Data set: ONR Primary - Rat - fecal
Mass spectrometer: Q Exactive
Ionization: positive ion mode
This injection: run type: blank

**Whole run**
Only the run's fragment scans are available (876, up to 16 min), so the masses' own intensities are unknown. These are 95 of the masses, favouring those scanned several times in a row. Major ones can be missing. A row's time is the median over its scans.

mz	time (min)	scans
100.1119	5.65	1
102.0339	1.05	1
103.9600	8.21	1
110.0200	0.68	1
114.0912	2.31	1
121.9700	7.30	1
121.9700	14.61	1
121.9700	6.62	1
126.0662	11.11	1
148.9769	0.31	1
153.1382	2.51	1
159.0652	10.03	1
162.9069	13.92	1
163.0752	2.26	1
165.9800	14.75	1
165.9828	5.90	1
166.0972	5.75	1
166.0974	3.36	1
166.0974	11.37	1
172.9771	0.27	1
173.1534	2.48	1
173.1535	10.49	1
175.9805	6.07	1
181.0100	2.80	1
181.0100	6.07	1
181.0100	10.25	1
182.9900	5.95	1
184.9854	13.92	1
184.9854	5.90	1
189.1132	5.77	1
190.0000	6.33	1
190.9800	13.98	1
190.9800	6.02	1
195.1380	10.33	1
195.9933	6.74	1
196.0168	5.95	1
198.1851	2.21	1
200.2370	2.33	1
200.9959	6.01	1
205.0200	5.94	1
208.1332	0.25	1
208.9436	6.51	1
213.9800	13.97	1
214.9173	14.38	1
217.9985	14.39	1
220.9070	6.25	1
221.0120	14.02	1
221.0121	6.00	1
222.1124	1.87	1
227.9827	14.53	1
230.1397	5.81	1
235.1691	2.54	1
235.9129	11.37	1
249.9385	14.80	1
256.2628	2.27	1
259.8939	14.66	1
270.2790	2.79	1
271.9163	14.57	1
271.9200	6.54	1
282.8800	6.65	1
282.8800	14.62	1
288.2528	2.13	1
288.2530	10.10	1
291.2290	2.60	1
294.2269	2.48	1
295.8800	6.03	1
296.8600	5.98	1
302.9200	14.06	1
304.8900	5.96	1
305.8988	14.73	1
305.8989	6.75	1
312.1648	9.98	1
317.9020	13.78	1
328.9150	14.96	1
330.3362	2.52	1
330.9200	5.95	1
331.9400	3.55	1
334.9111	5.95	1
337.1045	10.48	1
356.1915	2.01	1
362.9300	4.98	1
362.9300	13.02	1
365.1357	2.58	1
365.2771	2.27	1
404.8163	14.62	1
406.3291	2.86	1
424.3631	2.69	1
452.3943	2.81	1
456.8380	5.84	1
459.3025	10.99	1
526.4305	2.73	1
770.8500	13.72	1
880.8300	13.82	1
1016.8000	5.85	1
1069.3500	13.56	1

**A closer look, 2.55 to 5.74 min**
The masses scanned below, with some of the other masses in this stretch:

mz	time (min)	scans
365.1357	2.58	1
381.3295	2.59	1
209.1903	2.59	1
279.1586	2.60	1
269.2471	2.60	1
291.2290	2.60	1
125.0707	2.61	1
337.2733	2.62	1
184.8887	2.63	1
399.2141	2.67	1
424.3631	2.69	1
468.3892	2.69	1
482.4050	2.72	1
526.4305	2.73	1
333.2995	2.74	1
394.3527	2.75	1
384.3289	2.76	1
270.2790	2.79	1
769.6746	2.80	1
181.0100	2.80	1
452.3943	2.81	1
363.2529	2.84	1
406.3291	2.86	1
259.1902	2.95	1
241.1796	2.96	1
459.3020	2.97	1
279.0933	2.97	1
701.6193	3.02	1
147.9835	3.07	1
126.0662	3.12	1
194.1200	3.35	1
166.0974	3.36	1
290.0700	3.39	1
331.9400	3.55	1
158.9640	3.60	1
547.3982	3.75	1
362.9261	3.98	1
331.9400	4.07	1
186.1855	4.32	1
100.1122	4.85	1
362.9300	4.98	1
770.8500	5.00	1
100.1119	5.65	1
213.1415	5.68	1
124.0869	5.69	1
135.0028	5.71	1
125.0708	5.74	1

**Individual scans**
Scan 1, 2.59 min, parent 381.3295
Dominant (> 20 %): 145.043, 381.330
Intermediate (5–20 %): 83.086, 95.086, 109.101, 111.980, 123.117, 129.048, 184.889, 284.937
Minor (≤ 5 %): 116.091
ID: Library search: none. Formula: undetermined.

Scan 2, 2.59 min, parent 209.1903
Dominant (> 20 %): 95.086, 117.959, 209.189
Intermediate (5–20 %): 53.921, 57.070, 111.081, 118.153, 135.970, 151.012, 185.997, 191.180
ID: Likely inorganic or metal-containing ion.

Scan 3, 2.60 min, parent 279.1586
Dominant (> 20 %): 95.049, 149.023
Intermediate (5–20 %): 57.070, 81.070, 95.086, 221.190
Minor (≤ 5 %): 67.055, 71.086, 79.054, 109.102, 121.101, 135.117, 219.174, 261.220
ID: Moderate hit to Dibutyl phthalate, C(CC)COC(=O)c1ccccc1C(=O)OCCCC; C16H22O4 as [M+H]+. The formula is firmer than the structure.
Peak formulas, by exact mass:
149.023 C8H5O3+
135.117 C10H15+
121.101 C9H13+
109.102 C8H13+
95.086 C7H11+
81.070 C6H9+
79.054 C6H7+
67.055 C5H7+
57.070 C4H9+

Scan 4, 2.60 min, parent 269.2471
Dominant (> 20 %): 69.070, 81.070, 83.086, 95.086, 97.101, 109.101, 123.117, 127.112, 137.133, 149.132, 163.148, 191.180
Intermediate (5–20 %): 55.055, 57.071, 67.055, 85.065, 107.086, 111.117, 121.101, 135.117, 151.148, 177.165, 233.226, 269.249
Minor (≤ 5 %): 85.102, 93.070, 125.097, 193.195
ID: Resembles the [M+H]+ spectrum of FA 16:1 (m/z 255.2319); the precursor differs by +CH2. Likely C17H32O2, observed as [M+H]+. Most simply one more CH2 (methylated form or homolog), position undetermined. The link is tentative.
Peak formulas, by exact mass:
269.249 C17H33O2+ (precursor)
191.180 C14H23+
151.148 C11H19+
137.133 C10H17+
135.117 C10H15+
127.112 C8H15O+
125.097 C8H13O+
123.117 C9H15+
121.101 C9H13+
111.117 C8H15+
109.101 C8H13+
107.086 C8H11+
97.101 C7H13+
95.086 C7H11+
93.070 C7H9+
85.102 C6H13+
85.065 C5H9O+
83.086 C6H11+
81.070 C6H9+
69.070 C5H9+
67.055 C5H7+
57.071 C4H9+
55.055 C4H7+

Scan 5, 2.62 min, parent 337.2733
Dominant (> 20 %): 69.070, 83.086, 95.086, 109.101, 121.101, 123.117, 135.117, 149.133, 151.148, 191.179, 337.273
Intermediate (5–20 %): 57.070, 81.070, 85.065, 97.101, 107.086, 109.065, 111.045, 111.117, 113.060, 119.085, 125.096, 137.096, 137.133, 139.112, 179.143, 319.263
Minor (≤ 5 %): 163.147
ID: Ion formula C21H37O3+; adduct and structure open.
Peak formulas, by exact mass:
337.273 C21H37O3+ (precursor)
319.263 C21H35O2+ (H2O lost)
191.179 C14H23+
179.143 C12H19O+
163.147 C12H19+
151.148 C11H19+
149.133 C11H17+
139.112 C9H15O+
137.133 C10H17+
137.096 C9H13O+
135.117 C10H15+
125.096 C8H13O+
123.117 C9H15+
121.101 C9H13+
119.085 C9H11+
113.060 C6H9O2+
111.117 C8H15+
111.045 C6H7O2+
109.101 C8H13+
109.065 C7H9O+
107.086 C8H11+
97.101 C7H13+
95.086 C7H11+
85.065 C5H9O+
83.086 C6H11+
81.070 C6H9+
69.070 C5H9+
57.070 C4H9+

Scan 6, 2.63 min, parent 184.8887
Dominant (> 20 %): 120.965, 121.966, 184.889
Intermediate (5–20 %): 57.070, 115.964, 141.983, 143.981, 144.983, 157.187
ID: Likely inorganic or metal-containing ion.

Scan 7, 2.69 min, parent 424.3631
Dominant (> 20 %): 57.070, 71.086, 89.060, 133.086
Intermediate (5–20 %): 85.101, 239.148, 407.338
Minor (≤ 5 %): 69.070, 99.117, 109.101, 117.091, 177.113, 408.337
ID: [M+NH4]+ of C22H46O6: Laureth-5, CCCCCCCCCCCCOCCOCCOCCOCCOCCO, or an isomer much like it.
Peak formulas, by exact mass:
407.338 C22H47O6+ (NH3 lost)
239.148 C10H23O6+
85.101 C6H13+
71.086 C5H11+
57.070 C4H9+
Possible structures for C22H46O6 [M+NH4]+ (probability):
0.34 Laureth-5, CCCCCCCCCCCCOCCOCCOCCOCCOCCO
0.07 CCCCCC(C)CCCCCOCCOCCOCCOCCOCCO
0.06 CCCCCCCCC(C)CCOCCOCCOCCOCCOCCO
0.03 CCCCCCC(C)CCCCOCCOCCOCCOCCOCCO
0.50 other

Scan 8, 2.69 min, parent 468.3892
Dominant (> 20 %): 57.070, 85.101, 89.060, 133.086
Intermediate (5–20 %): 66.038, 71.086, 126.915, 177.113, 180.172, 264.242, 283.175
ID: Tentatively Hexaethylene glycol monododecyl ether, CCCCCCCCCCCCOCCOCCOCCOCCOCCOCCO or a related isomer (C24H50O7, [M+NH4]+).
Peak formulas, by exact mass:
283.175 C12H27O7+
85.101 C6H13+
71.086 C5H11+
57.070 C4H9+
Possible structures for C24H50O7 [M+NH4]+ (probability):
0.45 Hexaethylene glycol monododecyl ether, CCCCCCCCCCCCOCCOCCOCCOCCOCCOCCO
0.55 other

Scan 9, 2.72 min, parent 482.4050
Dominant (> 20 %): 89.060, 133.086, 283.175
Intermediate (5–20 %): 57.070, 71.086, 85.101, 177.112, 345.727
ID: Likely formula C25H52O7 ([M+NH4]+, ion C25H56NO7+). Likely class: Organooxygen compounds.
Peak formulas, by exact mass:
283.175 C12H27O7+
85.101 C6H13+
71.086 C5H11+
57.070 C4H9+
Possible structures for C25H52O7 [M+NH4]+ (probability):
0.28 CCCCCCCCCCCCCOCCOCCOCCOCCOCCOCCO
0.06 CCCCCCCCCCCC(C)OCCOCCOCCOCCOCCOCCO (in silico)
0.66 other

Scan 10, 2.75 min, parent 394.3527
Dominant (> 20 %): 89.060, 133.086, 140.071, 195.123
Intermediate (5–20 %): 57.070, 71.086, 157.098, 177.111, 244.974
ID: Likely formula C21H44O5 ([M+NH4]+, ion C21H48NO5+).
Peak formulas, by exact mass:
195.123 C8H19O5+
71.086 C5H11+
57.070 C4H9+
Possible structures for C21H44O5 [M+NH4]+ (probability):
0.13 2-[2-[2-(2-tridecoxyethoxy)ethoxy]ethoxy]ethanol, CCCCCCCCCCCCCOCCOCCOCCOCCO
0.06 2-[2-[2-(2-tridecan-7-yloxyethoxy)ethoxy]ethoxy]ethanol, CCCCCCC(CCCCCC)OCCOCCOCCOCCO
0.04 CCCCCCCCCCCC(C)OCCOCCOCCOCCO (in silico)
0.77 other

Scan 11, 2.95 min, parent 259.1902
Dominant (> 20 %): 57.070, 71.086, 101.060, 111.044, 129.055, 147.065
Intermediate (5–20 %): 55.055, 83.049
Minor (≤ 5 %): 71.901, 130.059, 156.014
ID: [M+H]+ of C14H26O4; probably Mono(2-ethylhexyl) adipate, CCCCC(CC)COC(=O)CCCCC(=O)O or a near isomer.
Peak formulas, by exact mass:
147.065 C6H11O4+
129.055 C6H9O3+
111.044 C6H7O2+
101.060 C5H9O2+
83.049 C5H7O+
71.086 C5H11+
57.070 C4H9+
55.055 C4H7+
Possible structures for C14H26O4 [M+H]+ (probability):
0.30 Mono(2-ethylhexyl) adipate, CCCCC(CC)COC(=O)CCCCC(=O)O
0.04 Diisobutyl adipate, CC(C)COC(=O)CCCCC(=O)OCC(C)C
0.66 other

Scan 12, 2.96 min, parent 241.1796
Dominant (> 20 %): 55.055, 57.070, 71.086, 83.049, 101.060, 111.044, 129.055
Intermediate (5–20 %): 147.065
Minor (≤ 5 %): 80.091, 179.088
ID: Appears at about the same time as scan 11, and together they fit one molecule, C14H26O4, as [M+H]+ there and [M+H-H2O]+ here. So this ion is probably C14H25O3+.
Peak formulas, by exact mass:
129.055 C6H9O3+
111.044 C6H7O2+
101.060 C5H9O2+
83.049 C5H7O+
71.086 C5H11+
57.070 C4H9+
55.055 C4H7+

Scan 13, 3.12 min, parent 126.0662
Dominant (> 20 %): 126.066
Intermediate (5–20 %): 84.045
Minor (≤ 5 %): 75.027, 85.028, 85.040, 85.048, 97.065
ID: Likely formula C5H7N3O ([M+H]+, ion C5H8N3O+).
Peak formulas, by exact mass:
126.066 C5H8N3O+ (precursor)
85.040 C3H5N2O+ (C2H3N lost)
84.045 C4H6NO+ (CH2N2 lost)
Possible structures for C5H7N3O [M+H]+ (probability):
0.39 2-amino-4-hydroxy-6-methylpyrimidine, Cc1cc(O)nc(N)n1
0.61 other

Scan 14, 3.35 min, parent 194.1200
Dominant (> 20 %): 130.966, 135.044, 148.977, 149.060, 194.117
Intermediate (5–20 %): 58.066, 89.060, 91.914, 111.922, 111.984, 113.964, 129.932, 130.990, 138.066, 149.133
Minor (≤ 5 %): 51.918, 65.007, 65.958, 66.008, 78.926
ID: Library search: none. Formula: undetermined.

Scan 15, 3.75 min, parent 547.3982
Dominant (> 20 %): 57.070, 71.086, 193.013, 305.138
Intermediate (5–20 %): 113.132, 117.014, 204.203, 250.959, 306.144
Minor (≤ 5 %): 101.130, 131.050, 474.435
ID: Likely formula C33H54O6 ([M+H]+, ion C33H55O6+).
Peak formulas, by exact mass:
305.138 C17H21O5+
193.013 C9H5O5+
131.050 C9H7O+
113.132 C8H17+
71.086 C5H11+
57.070 C4H9+

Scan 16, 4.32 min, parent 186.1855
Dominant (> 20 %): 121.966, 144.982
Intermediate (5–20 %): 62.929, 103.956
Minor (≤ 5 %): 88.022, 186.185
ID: Tentative composition C11H24NO+. This spectrum alone may not be enough to confirm it. Much of the strong signal is not assigned to this ion.

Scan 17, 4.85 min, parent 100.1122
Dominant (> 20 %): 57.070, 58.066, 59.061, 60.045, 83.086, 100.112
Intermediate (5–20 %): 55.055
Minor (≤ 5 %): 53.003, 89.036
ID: Likely formula C6H13N ([M+H]+, ion C6H14N+).
Peak formulas, by exact mass:
100.112 C6H14N+ (precursor)
83.086 C6H11+ (NH3 lost)
58.066 C3H8N+ (C3H6 lost)
57.070 C4H9+ (C2H5N lost)
55.055 C4H7+ (C2H7N lost)

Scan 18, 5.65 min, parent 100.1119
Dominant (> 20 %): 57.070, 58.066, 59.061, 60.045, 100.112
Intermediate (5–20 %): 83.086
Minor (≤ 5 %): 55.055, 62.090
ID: Likely formula C6H13N ([M+H]+, ion C6H14N+).
Peak formulas, by exact mass:
100.112 C6H14N+ (precursor)
83.086 C6H11+ (NH3 lost)
58.066 C3H8N+ (C3H6 lost)
57.070 C4H9+ (C2H5N lost)
55.055 C4H7+ (C2H7N lost)

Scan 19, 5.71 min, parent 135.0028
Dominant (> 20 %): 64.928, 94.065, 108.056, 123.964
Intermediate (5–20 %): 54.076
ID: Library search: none. Formula: undetermined.

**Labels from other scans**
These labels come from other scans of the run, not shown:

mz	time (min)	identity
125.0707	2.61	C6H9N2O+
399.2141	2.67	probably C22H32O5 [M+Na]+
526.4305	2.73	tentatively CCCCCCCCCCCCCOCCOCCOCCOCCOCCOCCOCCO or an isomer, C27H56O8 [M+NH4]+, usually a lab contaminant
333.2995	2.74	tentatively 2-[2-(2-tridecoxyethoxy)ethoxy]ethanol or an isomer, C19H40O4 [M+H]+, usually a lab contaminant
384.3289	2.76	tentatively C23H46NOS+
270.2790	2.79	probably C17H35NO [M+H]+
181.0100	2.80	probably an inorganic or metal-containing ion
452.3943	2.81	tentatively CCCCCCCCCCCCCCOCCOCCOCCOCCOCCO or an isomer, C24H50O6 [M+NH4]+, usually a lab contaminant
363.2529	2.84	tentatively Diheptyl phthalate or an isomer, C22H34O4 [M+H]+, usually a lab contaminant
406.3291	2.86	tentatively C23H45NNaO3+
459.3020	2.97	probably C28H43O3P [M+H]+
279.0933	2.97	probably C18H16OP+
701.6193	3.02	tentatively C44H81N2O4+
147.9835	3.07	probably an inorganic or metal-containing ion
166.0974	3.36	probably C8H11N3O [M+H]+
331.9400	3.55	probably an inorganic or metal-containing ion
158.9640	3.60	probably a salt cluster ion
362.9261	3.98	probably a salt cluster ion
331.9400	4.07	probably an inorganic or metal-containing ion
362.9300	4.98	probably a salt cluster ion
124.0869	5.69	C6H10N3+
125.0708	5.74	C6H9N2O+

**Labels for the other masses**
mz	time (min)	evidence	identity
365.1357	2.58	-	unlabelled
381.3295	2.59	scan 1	unlabelled
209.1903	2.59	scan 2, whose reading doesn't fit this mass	unlabelled
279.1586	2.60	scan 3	tentatively Dibutyl phthalate or an isomer, C16H22O4 [M+H]+, usually a lab contaminant
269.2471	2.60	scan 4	probably C17H32O2 [M+H]+
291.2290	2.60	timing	probably [M+Na]+ of the molecule that gives 269.2471 (C17H32O2)
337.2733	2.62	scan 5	C21H37O3+
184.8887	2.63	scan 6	probably an inorganic or metal-containing ion
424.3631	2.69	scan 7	Laureth-5 or an isomer, C22H46O6 [M+NH4]+, usually a lab contaminant
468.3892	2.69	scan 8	tentatively Hexaethylene glycol monododecyl ether or an isomer, C24H50O7 [M+NH4]+, usually a lab contaminant
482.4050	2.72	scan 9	probably C25H52O7 [M+NH4]+
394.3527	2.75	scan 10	probably C21H44O5 [M+NH4]+
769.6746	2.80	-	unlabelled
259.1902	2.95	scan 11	likely Mono(2-ethylhexyl) adipate or an isomer, C14H26O4 [M+H]+, usually a lab contaminant
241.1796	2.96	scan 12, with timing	probably [M+H-H2O]+ of the molecule that gives 259.1902 (likely Mono(2-ethylhexyl) adipate or an isomer), usually a lab contaminant
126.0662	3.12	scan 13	probably C5H7N3O [M+H]+
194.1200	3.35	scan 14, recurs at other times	unlabelled (perhaps background, or a peak's tail)
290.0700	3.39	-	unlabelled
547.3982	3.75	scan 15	probably C33H54O6 [M+H]+
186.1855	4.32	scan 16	tentatively C11H24NO+ (the spectrum may be mixed)
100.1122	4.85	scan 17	probably C6H13N [M+H]+
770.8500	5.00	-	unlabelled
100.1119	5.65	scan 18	probably C6H13N [M+H]+
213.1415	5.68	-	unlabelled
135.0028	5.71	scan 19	unlabelled

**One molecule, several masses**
- At 2.60 min, 2 masses probably come from one molecule, C17H32O2: 269.2471 [M+H]+ and 291.2290 [M+Na]+.
- At 2.95 min, 2 masses probably come from one molecule, likely Mono(2-ethylhexyl) adipate or an isomer (C14H26O4), usually a lab contaminant: 259.1902 [M+H]+ and 241.1796 [M+H-H2O]+.